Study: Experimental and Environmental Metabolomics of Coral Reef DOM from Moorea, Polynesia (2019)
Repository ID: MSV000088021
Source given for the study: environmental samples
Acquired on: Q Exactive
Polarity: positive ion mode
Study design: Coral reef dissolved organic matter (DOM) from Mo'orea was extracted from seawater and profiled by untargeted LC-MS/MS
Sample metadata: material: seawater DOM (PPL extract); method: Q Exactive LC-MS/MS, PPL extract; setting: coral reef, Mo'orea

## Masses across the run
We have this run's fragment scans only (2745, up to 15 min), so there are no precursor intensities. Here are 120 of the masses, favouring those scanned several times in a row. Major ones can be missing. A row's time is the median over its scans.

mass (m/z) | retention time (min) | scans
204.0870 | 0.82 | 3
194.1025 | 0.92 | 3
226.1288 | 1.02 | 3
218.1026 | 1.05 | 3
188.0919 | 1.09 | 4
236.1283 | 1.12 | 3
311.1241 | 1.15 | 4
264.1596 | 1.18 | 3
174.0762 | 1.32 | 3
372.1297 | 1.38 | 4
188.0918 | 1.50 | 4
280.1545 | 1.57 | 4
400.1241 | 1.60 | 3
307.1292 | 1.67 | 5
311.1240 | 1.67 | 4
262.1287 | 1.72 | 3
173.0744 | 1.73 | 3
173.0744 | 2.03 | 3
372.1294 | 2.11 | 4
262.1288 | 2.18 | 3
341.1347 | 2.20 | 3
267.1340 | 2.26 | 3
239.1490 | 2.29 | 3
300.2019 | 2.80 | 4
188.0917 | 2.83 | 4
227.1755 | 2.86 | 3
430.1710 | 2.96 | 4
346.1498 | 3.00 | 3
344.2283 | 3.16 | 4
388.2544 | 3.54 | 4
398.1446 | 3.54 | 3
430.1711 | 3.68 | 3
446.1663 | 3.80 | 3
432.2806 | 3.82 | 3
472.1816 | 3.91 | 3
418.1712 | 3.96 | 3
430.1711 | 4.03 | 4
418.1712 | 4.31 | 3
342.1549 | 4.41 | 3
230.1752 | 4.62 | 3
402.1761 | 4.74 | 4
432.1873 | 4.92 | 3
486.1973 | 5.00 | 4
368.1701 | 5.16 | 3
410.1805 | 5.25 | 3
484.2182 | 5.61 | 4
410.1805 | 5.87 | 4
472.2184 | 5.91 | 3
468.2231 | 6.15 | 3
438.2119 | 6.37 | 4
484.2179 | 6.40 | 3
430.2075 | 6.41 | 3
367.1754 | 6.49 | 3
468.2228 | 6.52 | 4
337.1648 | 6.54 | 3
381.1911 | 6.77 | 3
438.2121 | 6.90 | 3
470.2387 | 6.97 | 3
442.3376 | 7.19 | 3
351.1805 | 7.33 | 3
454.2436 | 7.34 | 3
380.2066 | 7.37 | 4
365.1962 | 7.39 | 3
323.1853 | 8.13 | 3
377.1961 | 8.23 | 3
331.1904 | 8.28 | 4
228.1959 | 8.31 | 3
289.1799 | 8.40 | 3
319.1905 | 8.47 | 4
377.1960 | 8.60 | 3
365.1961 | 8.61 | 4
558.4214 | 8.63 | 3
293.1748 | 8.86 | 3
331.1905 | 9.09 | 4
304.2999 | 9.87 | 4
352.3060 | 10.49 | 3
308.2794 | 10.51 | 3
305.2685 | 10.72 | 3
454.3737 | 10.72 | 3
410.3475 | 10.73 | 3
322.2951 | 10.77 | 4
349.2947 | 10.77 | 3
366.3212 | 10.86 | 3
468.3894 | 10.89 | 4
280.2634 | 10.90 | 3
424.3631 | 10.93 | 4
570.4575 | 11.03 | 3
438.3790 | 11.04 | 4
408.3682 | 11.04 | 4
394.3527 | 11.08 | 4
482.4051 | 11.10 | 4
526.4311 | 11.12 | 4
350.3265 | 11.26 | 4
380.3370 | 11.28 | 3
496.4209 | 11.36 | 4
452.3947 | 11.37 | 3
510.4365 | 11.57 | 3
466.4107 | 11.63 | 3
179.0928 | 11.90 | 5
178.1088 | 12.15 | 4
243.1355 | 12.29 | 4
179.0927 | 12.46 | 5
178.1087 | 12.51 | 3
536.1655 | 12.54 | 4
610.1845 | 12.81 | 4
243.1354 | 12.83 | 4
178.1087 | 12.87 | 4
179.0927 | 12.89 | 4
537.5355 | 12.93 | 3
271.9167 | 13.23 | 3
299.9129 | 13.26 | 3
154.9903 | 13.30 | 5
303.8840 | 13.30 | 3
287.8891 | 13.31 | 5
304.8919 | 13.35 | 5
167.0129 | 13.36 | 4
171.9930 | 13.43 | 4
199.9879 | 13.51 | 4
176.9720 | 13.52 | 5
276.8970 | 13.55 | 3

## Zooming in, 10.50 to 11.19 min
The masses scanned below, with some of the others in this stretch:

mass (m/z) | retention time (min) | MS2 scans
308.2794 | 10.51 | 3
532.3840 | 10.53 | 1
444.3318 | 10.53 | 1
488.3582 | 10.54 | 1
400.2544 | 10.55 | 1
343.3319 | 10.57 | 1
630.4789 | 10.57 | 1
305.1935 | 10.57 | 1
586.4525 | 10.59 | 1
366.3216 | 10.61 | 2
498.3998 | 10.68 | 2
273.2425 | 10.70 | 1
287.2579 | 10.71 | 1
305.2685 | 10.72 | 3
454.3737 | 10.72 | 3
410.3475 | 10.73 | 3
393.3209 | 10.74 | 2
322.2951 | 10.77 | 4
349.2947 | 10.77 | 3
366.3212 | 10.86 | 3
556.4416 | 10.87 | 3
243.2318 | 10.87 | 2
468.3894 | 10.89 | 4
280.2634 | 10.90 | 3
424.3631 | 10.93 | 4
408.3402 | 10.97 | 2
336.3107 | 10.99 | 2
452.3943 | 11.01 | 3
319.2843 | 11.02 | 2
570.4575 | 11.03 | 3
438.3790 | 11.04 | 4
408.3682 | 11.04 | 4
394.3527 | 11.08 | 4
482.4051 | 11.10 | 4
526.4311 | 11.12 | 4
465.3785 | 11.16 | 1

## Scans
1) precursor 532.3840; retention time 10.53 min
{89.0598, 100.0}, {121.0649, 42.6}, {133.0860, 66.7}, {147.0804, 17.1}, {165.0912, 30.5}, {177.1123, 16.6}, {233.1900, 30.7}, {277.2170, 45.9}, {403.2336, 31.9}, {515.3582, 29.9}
Likely CC(C)(C)CC(C)(C)c1ccc(OCCOCCOCCOCCOCCOCCOCCO)cc1 (C28H50O8, [M+NH4]+). Estimated probability 0.72. Likely class: Benzene and substituted derivatives.
Fragment ions: 121.0649 C8H9O+; 147.0804 C10H11O+; 165.0912 C10H13O2+; 233.1900 C16H25O+ from *CCOc1ccc(C(C)(C)CC(C)(C)C)cc1; 277.2170 C18H29O2+ from *CCOCCOc1ccc(C(C)(C)CC(C)(C)C)cc1; 403.2336 C20H35O8+ from *c1ccc(OCCOCCOCCOCCOCCOCCOCCO)cc1; 515.3582 C28H51O8+ (NH3 lost)
Chance of each structure for C28H50O8 [M+NH4]+: CC(C)(C)CC(C)(C)c1ccc(OCCOCCOCCOCCOCCOCCOCCO)cc1 0.72; not listed 0.28

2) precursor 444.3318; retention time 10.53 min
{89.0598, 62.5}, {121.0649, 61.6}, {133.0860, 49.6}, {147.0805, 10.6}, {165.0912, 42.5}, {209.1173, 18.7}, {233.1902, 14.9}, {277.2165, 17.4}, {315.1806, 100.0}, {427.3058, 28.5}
Likely CC(C)(C)CC(C)(C)c1ccc(OCCOCCOCCOCCOCCO)cc1 (C24H42O6, [M+NH4]+). Estimated probability 0.76. Likely class: Benzene and substituted derivatives.
Fragment ions: 121.0649 C8H9O+; 147.0805 C10H11O+; 165.0912 C10H13O2+; 209.1173 C12H17O3+; 233.1902 C16H25O+ from *CCOc1ccc(C(C)(C)CC(C)(C)C)cc1; 315.1806 C16H27O6+ from *c1ccc(OCCOCCOCCOCCOCCO)cc1; 427.3058 C24H43O6+ (NH3 lost)
Chance of each structure for C24H42O6 [M+NH4]+: CC(C)(C)CC(C)(C)c1ccc(OCCOCCOCCOCCOCCO)cc1 0.76; not listed 0.24

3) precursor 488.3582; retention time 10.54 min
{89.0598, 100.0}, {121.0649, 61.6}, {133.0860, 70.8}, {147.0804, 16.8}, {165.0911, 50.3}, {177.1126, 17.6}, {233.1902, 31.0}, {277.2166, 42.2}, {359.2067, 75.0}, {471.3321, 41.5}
Likely CC(C)(C)CC(C)(C)c1ccc(OCCOCCOCCOCCOCCOCCO)cc1 (C26H46O7, [M+NH4]+). Estimated probability 0.77.
Fragment ions: 121.0649 C8H9O+; 147.0804 C10H11O+; 165.0911 C10H13O2+; 233.1902 C16H25O+ from *CCOc1ccc(C(C)(C)CC(C)(C)C)cc1; 359.2067 C18H31O7+ from *c1ccc(OCCOCCOCCOCCOCCOCCO)cc1; 471.3321 C26H47O7+ (NH3 lost)
Chance of each structure for C26H46O7 [M+NH4]+: CC(C)(C)CC(C)(C)c1ccc(OCCOCCOCCOCCOCCOCCO)cc1 0.77; not listed 0.23

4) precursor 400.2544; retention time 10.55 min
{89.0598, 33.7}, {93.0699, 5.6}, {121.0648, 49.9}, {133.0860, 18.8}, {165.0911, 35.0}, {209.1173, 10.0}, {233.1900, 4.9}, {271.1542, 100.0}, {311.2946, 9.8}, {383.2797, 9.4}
Tentative composition C18H40O7P+. What was isolated is the M+1 isotope of that ion. Estimated probability 0.83.

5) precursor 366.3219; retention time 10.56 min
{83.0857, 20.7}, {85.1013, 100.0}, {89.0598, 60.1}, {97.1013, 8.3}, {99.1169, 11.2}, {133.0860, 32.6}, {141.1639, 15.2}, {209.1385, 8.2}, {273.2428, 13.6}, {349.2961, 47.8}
Losses from the precursor: NH3 to 349.2961. Fragments with one fitting formula: 141.1639 C10H21+, 133.0860 C6H13O3+, 99.1169 C7H15+, 97.1013 C7H13+, 89.0598 C4H9O2+, 85.1013 C6H13+, 83.0857 C6H11+.

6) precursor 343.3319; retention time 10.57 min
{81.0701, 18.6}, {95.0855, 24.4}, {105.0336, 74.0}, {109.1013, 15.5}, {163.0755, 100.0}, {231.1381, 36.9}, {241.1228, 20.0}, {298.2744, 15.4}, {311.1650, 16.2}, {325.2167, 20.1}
Tentative composition C20H43N2O2+. The call may need more than this one scan.

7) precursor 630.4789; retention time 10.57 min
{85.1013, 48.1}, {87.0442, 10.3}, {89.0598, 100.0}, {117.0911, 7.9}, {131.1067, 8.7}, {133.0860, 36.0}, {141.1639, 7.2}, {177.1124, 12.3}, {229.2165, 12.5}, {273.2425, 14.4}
Tentatively CCCCCCCCCCCOCCOCCOCCOCCOCCOCCOCCOCCOCCOCCO or a related isomer (C31H64O11, [M+NH4]+). Estimated probability 0.52.
Fragment ions: 85.1013 C6H13+; 87.0442 C4H7O2+; 89.0598 C4H9O2+; 117.0911 C6H13O2+; 131.1067 C7H15O2+; 133.0860 C6H13O3+; 141.1639 C10H21+; 177.1124 C8H17O4+; 229.2165 C14H29O2+; 273.2425 C16H33O3+

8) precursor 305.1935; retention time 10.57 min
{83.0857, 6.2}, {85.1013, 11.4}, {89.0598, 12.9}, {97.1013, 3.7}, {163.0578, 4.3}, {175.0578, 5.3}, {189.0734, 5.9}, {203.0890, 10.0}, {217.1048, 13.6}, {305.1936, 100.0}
Tentative composition C19H29OS+. This scan alone may not settle the call. Estimated probability 0.80.
Fragment ions: 83.0857 C6H11+; 85.1013 C6H13+; 97.1013 C7H13+; 163.0578 C10H11S+; 175.0578 C11H11S+; 189.0734 C12H13S+; 203.0890 C13H15S+; 217.1048 C14H17S+ (C5H12O lost); 305.1936 precursor

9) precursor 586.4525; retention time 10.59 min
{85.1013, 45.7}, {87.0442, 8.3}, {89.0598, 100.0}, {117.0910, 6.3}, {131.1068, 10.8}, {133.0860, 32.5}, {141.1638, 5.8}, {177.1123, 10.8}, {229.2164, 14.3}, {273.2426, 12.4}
Tentatively CCCCCCCCCCCOCCOCCOCCOCCOCCOCCOCCOCCOCCO or a related isomer (C29H60O10, [M+NH4]+). Estimated probability 0.51. Likely class: Organooxygen compounds.
Fragment ions: 85.1013 C6H13+; 87.0442 C4H7O2+; 89.0598 C4H9O2+; 117.0910 C6H13O2+; 131.1068 C7H15O2+; 133.0860 C6H13O3+; 141.1638 C10H21+; 177.1123 C8H17O4+; 229.2164 C14H29O2+; 273.2426 C16H33O3+

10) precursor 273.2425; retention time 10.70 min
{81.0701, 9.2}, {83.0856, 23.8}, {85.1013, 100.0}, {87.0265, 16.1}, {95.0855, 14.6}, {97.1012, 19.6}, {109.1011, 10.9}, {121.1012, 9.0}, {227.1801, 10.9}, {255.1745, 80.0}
Ion formula C16H33O3+; adduct and structure open. Estimated probability 0.97.
Fragment ions: 81.0701 C6H9+; 83.0856 C6H11+; 85.1013 C6H13+; 95.0855 C7H11+; 97.1012 C7H13+; 109.1011 C8H13+; 121.1012 C9H13+
Chance of each structure for C16H32O3 [M+H]+: hydroxyhexadecanoate, CCCCCCCCCCCCCCC(O)C(=O)O 0.32; 3-Hydroxyhexadecanoic acid, CCCCCCCCCCCCCC(O)CC(=O)O 0.06; 2-hydroxyethyl tetradecanoate, CCCCCCCCCCCCCC(=O)OCCO 0.03; not listed 0.59

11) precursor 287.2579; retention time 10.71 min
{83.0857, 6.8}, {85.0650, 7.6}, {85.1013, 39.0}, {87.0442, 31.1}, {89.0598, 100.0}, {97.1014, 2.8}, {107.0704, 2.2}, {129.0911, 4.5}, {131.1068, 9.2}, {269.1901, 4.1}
Likely formula C17H34O3 ([M+H]+, ion C17H35O3+). Estimated probability 0.74.
Fragment ions: 83.0857 C6H11+; 85.0650 C5H9O+; 85.1013 C6H13+; 87.0442 C4H7O2+; 129.0911 C7H13O2+; 131.1068 C7H15O2+
Chance of each structure for C17H34O3 [M+H]+: 1-[2-(2-prop-2-enoxyethoxy)ethoxy]decane, C=CCOCCOCCOCCCCCCCCCC 0.44; not listed 0.56

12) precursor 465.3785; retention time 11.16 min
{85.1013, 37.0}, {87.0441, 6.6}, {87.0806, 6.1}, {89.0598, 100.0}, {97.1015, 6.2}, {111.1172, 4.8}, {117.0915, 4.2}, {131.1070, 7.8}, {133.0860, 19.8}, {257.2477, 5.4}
Ion formula C25H53O7+; adduct and structure open. Estimated probability 1.00.
Fragment ions: 85.1013 C6H13+; 87.0441 C4H7O2+; 87.0806 C5H11O+; 97.1015 C7H13+; 111.1172 C8H15+; 117.0915 C6H13O2+; 131.1070 C7H15O2+; 257.2477 C16H33O2+

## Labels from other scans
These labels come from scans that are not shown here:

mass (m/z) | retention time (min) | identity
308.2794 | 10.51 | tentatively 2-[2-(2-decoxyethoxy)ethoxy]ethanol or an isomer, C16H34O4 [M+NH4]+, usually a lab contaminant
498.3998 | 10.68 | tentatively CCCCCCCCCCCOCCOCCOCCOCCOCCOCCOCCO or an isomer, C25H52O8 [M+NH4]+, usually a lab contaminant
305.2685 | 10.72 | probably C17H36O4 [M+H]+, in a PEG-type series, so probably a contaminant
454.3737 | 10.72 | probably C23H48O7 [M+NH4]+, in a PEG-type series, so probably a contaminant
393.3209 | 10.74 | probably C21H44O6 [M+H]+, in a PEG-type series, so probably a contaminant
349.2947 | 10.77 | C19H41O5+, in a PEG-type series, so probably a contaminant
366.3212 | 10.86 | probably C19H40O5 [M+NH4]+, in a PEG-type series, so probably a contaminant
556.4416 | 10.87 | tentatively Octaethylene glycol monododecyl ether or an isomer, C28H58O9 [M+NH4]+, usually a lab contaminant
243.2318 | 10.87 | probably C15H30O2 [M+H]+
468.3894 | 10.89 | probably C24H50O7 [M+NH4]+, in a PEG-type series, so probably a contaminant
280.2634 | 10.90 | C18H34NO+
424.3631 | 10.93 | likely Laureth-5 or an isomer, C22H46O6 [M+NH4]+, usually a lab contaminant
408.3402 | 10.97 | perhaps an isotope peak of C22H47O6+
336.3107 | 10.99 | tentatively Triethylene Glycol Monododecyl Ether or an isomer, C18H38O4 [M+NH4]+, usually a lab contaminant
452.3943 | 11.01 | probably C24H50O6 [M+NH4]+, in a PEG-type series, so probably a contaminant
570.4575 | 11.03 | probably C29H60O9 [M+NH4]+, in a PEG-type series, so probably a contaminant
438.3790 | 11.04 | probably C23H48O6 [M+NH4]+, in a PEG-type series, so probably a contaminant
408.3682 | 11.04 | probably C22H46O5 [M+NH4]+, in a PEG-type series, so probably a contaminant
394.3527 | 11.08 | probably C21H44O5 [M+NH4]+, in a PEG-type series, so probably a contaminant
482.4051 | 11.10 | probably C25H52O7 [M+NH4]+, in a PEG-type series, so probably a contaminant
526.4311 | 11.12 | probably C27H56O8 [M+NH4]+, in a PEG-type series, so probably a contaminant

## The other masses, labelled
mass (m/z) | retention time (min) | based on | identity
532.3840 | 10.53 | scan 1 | likely CC(C)(C)CC(C)(C)c1ccc(OCCOCCOCCOCCOCCOCCOCCO)cc1, C28H50O8 [M+NH4]+, usually a lab contaminant
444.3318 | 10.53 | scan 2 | likely CC(C)(C)CC(C)(C)c1ccc(OCCOCCOCCOCCOCCO)cc1, C24H42O6 [M+NH4]+, usually a lab contaminant
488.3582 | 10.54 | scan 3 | likely CC(C)(C)CC(C)(C)c1ccc(OCCOCCOCCOCCOCCOCCO)cc1, C26H46O7 [M+NH4]+, usually a lab contaminant
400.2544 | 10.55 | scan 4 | perhaps an isotope peak of C18H40O7P+
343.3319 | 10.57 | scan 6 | tentatively C20H43N2O2+
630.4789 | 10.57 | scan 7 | tentatively CCCCCCCCCCCOCCOCCOCCOCCOCCOCCOCCOCCOCCOCCO or an isomer, C31H64O11 [M+NH4]+, usually a lab contaminant
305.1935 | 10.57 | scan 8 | tentatively C19H29OS+
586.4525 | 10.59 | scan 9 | tentatively CCCCCCCCCCCOCCOCCOCCOCCOCCOCCOCCOCCOCCO or an isomer, C29H60O10 [M+NH4]+, usually a lab contaminant
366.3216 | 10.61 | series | likely a PEG-type polymer or detergent, in a series with steps of C2H4O
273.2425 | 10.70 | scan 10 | C16H33O3+
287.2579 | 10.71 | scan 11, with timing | probably [M+H-H2O]+ of the molecule that gives 305.2685 (C17H36O4), in a PEG-type series, so probably a contaminant
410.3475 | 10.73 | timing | probably [M+NH4]+ of the molecule that gives 393.3209 (C21H44O6), in a PEG-type series, so probably a contaminant
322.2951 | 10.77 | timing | probably [M+NH4]+ of the molecule that gives 305.2685 (C17H36O4), in a PEG-type series, so probably a contaminant
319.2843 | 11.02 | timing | probably [M+H]+ of the molecule that gives 336.3107 (tentatively Triethylene Glycol Monododecyl Ether or an isomer), usually a lab contaminant
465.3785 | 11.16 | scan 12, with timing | probably [M+H]+ of the molecule that gives 482.4051 (C25H52O7), in a PEG-type series, so probably a contaminant

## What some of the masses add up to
- At 10.72 min, 3 masses probably come from one molecule, C17H36O4, in a PEG-type series, so probably a contaminant: 305.2685 [M+H]+, 322.2951 [M+NH4]+ and 287.2579 [M+H-H2O]+.
- At 10.74 min, 2 masses probably come from one molecule, C21H44O6, in a PEG-type series, so probably a contaminant: 393.3209 [M+H]+ and 410.3475 [M+NH4]+.
- At 10.99 min, 2 masses probably come from one molecule, tentatively Triethylene Glycol Monododecyl Ether or an isomer (C18H38O4), usually a lab contaminant: 336.3107 [M+NH4]+ and 319.2843 [M+H]+.
- At 11.10 min, 2 masses probably come from one molecule, C25H52O7, in a PEG-type series, so probably a contaminant: 482.4051 [M+NH4]+ and 465.3785 [M+H]+.